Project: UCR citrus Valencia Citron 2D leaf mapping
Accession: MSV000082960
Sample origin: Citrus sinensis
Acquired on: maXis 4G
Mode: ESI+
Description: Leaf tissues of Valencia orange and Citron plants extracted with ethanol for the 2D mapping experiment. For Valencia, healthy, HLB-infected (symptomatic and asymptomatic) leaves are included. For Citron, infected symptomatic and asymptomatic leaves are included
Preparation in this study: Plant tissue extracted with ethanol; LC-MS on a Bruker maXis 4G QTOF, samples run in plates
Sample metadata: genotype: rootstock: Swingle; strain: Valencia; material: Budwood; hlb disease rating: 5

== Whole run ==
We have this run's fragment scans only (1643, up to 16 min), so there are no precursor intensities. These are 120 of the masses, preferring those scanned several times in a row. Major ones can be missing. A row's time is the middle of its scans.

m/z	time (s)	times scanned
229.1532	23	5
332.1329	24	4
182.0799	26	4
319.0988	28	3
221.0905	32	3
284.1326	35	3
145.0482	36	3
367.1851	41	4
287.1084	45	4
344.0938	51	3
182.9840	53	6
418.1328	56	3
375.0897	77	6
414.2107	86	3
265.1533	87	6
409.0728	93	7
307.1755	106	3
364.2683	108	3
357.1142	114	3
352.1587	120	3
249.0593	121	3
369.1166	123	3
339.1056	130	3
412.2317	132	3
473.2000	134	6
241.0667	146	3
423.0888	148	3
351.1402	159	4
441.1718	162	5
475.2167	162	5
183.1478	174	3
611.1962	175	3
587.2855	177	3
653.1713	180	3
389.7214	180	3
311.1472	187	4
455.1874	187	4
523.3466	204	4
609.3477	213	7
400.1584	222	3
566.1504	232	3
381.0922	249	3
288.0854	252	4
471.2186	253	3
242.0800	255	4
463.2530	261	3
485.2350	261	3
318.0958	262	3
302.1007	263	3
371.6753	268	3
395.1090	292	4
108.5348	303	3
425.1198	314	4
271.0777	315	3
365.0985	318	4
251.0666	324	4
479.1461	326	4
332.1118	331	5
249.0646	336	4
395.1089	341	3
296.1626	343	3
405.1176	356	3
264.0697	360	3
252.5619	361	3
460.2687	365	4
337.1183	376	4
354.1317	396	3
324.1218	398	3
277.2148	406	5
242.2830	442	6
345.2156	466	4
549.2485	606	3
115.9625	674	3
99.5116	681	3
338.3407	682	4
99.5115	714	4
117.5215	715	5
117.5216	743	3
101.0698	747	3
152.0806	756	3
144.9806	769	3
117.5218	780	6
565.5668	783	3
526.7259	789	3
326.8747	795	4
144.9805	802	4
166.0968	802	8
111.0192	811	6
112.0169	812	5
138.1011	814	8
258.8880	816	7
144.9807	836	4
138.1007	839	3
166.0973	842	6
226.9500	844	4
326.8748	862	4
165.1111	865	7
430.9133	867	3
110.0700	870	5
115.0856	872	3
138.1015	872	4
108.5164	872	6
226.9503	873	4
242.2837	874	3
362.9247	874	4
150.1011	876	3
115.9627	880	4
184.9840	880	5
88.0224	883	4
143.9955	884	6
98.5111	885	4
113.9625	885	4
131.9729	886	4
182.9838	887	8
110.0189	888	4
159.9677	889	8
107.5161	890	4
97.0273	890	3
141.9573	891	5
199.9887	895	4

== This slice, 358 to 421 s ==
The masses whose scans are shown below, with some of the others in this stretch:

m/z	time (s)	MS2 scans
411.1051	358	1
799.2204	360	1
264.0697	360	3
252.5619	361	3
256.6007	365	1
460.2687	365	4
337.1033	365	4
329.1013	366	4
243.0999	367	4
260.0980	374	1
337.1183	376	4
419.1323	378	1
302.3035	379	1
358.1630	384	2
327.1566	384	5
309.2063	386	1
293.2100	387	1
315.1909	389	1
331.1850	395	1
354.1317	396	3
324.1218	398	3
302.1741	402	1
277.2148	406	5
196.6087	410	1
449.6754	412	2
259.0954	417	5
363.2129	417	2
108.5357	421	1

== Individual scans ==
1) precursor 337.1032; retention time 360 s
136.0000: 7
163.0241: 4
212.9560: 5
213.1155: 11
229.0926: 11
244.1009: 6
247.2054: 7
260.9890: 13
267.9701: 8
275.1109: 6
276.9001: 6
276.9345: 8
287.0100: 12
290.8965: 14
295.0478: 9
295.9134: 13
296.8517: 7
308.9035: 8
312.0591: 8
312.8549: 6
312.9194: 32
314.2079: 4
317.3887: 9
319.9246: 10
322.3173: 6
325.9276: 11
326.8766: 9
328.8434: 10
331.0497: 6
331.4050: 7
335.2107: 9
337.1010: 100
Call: Tentative composition C18H18NaO5+. This ion alone may not settle the call. Some main peaks are unassigned, so the spectrum may be mixed.

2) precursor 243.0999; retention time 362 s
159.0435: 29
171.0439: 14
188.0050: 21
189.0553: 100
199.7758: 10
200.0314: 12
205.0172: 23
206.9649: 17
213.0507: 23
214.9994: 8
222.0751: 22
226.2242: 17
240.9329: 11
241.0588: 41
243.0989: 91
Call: Composition C15H15O3+; not identified further. This scan alone may not settle the call.

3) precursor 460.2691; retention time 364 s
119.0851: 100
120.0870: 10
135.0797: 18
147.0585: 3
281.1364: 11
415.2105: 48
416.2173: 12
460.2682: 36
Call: Tentative composition C26H38NO6+. Confidence 0.59.
Peaks: 460.2682 C26H38NO6+ (precursor) | 415.2105 C24H31O6+ | 281.1364 C15H21O5+ | 135.0797 C9H11O+ | 119.0851 C9H11+

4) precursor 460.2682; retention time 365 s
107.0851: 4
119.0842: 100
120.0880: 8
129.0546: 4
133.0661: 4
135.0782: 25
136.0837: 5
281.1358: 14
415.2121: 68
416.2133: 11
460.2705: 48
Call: Tentative composition C26H38NO6+. Confidence 0.59.
Peaks: 460.2705 C26H38NO6+ (precursor) | 415.2121 C24H31O6+ | 281.1358 C15H21O5+ | 135.0782 C9H11O+ | 129.0546 C6H9O3+ | 119.0842 C9H11+

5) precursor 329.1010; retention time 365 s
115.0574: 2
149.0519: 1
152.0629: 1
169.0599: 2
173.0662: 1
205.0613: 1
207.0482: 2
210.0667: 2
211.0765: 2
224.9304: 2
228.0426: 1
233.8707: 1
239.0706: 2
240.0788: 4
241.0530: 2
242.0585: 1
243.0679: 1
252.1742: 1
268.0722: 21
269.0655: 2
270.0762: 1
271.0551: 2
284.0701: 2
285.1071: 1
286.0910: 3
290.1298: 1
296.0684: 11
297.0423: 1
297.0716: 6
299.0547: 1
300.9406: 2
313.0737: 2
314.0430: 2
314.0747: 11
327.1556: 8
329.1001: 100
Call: Ion C18H17O6+, likely [M+H]+ of C18H16O6; structure open. Confidence 0.84.
Peaks: 329.1001 C18H17O6+ (precursor) | 299.0547 C16H11O6+ | 297.0716 C17H13O5+ | 285.1071 C17H17O4+ | 271.0551 C15H11O5+ | 239.0706 C15H11O3+ | 205.0613 C15H9O+
Structure candidates for C18H16O6 [M+H]+, most likely first: 0.05 2-(2-hydroxyphenyl)-5,6,7-trimethoxychromen-4-one, COc1cc2oc(-c3ccccc3O)cc(=O)c2c(OC)c1OC | 0.04 4-(4-hydroxyphenyl)-5,6,7-trimethoxychromen-2-one, COc1cc2oc(=O)cc(-c3ccc(O)cc3)c2c(OC)c1OC | 0.04 COc1cc(-c2cc(=O)oc3cc(O)ccc23)cc(OC)c1OC | 0.03 5-Hydroxy-6,7,4'-trimethoxyisoflavone, COc1ccc(-c2coc3cc(OC)c(OC)c(O)c3c2=O)cc1 | 0.84 none of these

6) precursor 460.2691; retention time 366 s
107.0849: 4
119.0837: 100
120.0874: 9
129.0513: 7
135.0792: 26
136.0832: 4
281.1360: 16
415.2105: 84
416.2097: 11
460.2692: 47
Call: Tentative composition C26H38NO6+. Confidence 0.59.
Peaks: 460.2692 C26H38NO6+ (precursor) | 415.2105 C24H31O6+ | 281.1360 C15H21O5+ | 135.0792 C9H11O+ | 119.0837 C9H11+

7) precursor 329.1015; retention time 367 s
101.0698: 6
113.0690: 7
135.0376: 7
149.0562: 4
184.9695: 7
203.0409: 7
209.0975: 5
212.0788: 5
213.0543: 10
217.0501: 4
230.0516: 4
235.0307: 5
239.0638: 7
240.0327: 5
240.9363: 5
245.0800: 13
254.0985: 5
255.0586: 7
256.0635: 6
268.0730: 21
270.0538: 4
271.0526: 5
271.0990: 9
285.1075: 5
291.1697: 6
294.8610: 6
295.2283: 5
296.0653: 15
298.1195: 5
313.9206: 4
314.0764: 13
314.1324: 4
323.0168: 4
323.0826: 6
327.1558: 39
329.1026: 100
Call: Composition C18H17O6+; not identified further. This scan alone may not settle the call.

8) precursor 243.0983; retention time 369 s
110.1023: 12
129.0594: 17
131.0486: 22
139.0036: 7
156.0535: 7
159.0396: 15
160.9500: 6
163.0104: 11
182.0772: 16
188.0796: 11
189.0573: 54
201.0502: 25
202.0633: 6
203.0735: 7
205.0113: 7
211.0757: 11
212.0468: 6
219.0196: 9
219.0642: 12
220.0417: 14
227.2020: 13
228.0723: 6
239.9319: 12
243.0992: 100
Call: Composition C15H15O3+; not identified further. This scan alone may not settle the call. Some main peaks are unassigned, so the spectrum may be mixed.

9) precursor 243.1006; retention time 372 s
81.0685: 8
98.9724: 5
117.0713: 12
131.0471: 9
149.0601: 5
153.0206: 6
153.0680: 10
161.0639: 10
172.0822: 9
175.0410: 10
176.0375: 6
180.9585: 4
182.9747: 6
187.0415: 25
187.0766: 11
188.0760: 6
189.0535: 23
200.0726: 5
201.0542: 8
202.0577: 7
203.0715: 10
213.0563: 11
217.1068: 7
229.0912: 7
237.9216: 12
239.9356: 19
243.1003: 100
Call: Tentative composition C15H15O3+.

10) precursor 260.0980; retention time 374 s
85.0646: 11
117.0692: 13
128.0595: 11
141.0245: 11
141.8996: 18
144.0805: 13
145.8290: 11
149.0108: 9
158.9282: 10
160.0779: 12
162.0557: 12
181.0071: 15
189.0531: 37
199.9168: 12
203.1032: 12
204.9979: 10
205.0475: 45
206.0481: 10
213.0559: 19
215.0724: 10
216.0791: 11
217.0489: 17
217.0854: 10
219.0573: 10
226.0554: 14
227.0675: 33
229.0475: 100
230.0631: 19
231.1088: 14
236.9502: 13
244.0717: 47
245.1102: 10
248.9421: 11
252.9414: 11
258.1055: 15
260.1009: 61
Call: Tentative composition C15H15O4+. The selected precursor is its M+1 isotope peak. Confidence 0.63.

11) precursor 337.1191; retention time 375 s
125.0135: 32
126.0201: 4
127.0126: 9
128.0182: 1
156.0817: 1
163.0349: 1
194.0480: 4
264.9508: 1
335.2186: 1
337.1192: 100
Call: Likely Fenbuconazole, N#CC(CCc1ccc(Cl)cc1)(Cn1cncn1)c1ccccc1 (C19H17ClN4, [M+H]+). This scan alone may not settle the call. Confidence 0.74.
Peaks: 337.1192 C19H18ClN4+ (precursor) | 194.0480 C9H9ClN3+ | 125.0135 C7H6Cl+ chlorobenzyl
Structure candidates for C19H17ClN4 [M+H]+, most likely first: 0.74 Fenbuconazole, N#CC(CCc1ccc(Cl)cc1)(Cn1cncn1)c1ccccc1 | 0.26 none of these

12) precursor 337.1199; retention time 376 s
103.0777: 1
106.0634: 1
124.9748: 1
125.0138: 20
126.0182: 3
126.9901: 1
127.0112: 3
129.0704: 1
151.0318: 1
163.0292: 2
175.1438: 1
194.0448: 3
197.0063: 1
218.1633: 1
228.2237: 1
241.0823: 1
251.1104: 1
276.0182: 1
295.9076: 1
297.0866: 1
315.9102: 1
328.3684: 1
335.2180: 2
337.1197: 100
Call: Likely Fenbuconazole, N#CC(CCc1ccc(Cl)cc1)(Cn1cncn1)c1ccccc1 (C19H17ClN4, [M+H]+). This scan alone may not settle the call. Confidence 0.74.
Peaks: 337.1197 C19H18ClN4+ (precursor) | 297.0866 C16H14ClN4+ | 194.0448 C9H9ClN3+ | 129.0704 C10H9+ | 125.0138 C7H6Cl+ chlorobenzyl
Structure candidates for C19H17ClN4 [M+H]+, most likely first: 0.74 Fenbuconazole, N#CC(CCc1ccc(Cl)cc1)(Cn1cncn1)c1ccccc1 | 0.26 none of these

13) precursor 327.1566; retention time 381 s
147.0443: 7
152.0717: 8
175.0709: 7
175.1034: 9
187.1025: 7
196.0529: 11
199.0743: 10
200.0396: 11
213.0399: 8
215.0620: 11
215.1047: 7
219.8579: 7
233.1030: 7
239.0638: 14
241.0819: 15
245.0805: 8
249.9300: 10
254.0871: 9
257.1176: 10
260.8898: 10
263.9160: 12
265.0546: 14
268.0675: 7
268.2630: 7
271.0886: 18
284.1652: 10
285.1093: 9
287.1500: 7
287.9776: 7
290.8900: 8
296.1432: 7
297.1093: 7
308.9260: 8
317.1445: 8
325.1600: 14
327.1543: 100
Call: Tentative composition C20H23O4+. This scan alone may not settle the call.

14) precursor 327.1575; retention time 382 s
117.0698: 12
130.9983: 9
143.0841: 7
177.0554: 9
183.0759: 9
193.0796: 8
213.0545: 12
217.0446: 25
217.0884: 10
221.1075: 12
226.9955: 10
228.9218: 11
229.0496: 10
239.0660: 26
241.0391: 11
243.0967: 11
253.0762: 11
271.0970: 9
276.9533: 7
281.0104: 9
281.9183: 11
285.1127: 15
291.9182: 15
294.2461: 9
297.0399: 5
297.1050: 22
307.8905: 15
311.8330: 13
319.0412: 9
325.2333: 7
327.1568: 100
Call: Composition C20H23O4+; not identified further. This scan alone may not settle the call.

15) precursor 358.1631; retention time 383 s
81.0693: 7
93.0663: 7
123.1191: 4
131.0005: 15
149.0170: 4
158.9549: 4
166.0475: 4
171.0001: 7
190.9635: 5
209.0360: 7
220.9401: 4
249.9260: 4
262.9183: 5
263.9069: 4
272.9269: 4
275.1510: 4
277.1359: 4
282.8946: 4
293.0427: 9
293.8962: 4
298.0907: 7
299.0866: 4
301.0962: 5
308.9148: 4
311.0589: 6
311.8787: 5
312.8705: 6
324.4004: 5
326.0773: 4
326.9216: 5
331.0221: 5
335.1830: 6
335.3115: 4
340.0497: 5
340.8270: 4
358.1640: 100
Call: Tentative composition C20H24NO5+. This scan alone may not settle the call.

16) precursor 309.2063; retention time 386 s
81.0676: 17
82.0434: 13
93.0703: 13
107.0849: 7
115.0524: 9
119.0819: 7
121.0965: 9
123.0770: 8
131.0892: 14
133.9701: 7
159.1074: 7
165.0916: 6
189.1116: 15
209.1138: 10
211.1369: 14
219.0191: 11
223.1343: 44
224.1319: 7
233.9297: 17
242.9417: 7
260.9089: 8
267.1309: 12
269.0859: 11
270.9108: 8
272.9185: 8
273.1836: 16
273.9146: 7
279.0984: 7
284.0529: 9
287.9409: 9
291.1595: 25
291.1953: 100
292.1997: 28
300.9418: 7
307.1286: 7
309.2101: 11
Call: Tentative composition C18H29O4+.

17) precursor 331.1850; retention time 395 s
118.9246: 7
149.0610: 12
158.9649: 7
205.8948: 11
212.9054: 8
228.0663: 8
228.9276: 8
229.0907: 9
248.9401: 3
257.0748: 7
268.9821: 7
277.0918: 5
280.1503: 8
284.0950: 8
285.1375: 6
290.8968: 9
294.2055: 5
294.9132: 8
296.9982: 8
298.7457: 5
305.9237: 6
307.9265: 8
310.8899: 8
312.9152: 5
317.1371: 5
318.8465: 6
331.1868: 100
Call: Tentative composition C18H28NaO4+. This ion alone may not settle the call.

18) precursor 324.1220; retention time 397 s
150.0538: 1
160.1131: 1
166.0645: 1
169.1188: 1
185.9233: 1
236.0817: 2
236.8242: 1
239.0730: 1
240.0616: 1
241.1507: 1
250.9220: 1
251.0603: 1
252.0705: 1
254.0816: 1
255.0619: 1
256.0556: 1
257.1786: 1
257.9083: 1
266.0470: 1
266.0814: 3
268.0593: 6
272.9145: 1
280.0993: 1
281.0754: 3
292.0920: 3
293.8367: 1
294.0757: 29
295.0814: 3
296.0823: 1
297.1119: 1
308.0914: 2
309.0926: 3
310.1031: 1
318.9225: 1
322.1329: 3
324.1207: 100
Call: Composition C19H18NO4+; not identified further. Confidence 1.00. Likely class: Quinolines and derivatives.
Peaks: 324.1207 C19H18NO4+ (precursor) | 308.0914 C18H14NO4+ | 297.1119 C18H17O4+ | 294.0757 C17H12NO4+ | 292.0920 C18H14NO3+ | 281.0754 C17H13O4+ | 268.0593 C15H10NO4+ | 266.0814 C16H12NO3+ | 256.0556 C14H10NO4+ | 255.0619 C15H11O4+ | 166.0645 C12H8N+ | 150.0538 C8H8NO2+

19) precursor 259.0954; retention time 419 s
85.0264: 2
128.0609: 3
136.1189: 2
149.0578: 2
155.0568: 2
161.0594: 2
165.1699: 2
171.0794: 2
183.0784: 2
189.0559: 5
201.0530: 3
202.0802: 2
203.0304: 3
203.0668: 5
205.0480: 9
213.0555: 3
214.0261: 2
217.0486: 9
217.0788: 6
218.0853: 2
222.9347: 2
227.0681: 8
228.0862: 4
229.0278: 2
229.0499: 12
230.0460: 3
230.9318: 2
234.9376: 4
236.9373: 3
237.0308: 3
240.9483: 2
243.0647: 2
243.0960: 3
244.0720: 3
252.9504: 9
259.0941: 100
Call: Composition C15H15O4+; not identified further. Confidence 0.97.
Peaks: 259.0941 C15H15O4+ (precursor) | 243.0647 C14H11O4+ | 229.0499 C13H9O4+ | 227.0681 C14H11O3+ | 217.0486 C12H9O4+ | 213.0555 C13H9O3+ | 205.0480 C11H9O4+ | 203.0668 C12H11O3+ | 203.0304 C11H7O4+ | 201.0530 C12H9O3+ | 183.0784 C13H11O+ | 171.0794 C12H11O+ | 161.0594 C10H9O2+ | 149.0578 C9H9O2+ | 85.0264 C4H5O2+

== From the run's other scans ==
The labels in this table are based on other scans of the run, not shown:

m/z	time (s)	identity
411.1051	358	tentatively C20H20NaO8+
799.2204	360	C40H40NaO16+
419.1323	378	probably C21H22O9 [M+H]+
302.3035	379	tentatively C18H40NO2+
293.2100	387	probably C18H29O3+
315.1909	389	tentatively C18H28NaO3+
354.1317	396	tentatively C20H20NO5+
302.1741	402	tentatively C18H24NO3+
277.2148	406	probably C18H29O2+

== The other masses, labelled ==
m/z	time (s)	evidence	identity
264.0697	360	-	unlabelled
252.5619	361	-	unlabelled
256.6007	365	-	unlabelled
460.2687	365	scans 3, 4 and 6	tentatively C26H38NO6+
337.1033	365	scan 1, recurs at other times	tentatively C18H18NaO5+ (the spectrum may be mixed) (perhaps background, or a peak's tail)
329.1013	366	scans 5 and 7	probably C18H16O6 [M+H]+
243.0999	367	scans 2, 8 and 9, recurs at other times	probably C15H15O3+ (perhaps background, or a peak's tail)
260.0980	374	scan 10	perhaps an isotope peak of C15H15O4+
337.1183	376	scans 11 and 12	likely Fenbuconazole, C19H17ClN4 [M+H]+
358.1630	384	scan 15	tentatively C20H24NO5+
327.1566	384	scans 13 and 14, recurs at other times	tentatively C20H23O4+ (perhaps background, or a peak's tail)
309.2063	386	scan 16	tentatively C18H29O4+
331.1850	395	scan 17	tentatively C18H28NaO4+
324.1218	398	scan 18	C19H18NO4+
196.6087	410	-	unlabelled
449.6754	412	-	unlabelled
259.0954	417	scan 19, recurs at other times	C15H15O4+ (perhaps background, or a peak's tail)
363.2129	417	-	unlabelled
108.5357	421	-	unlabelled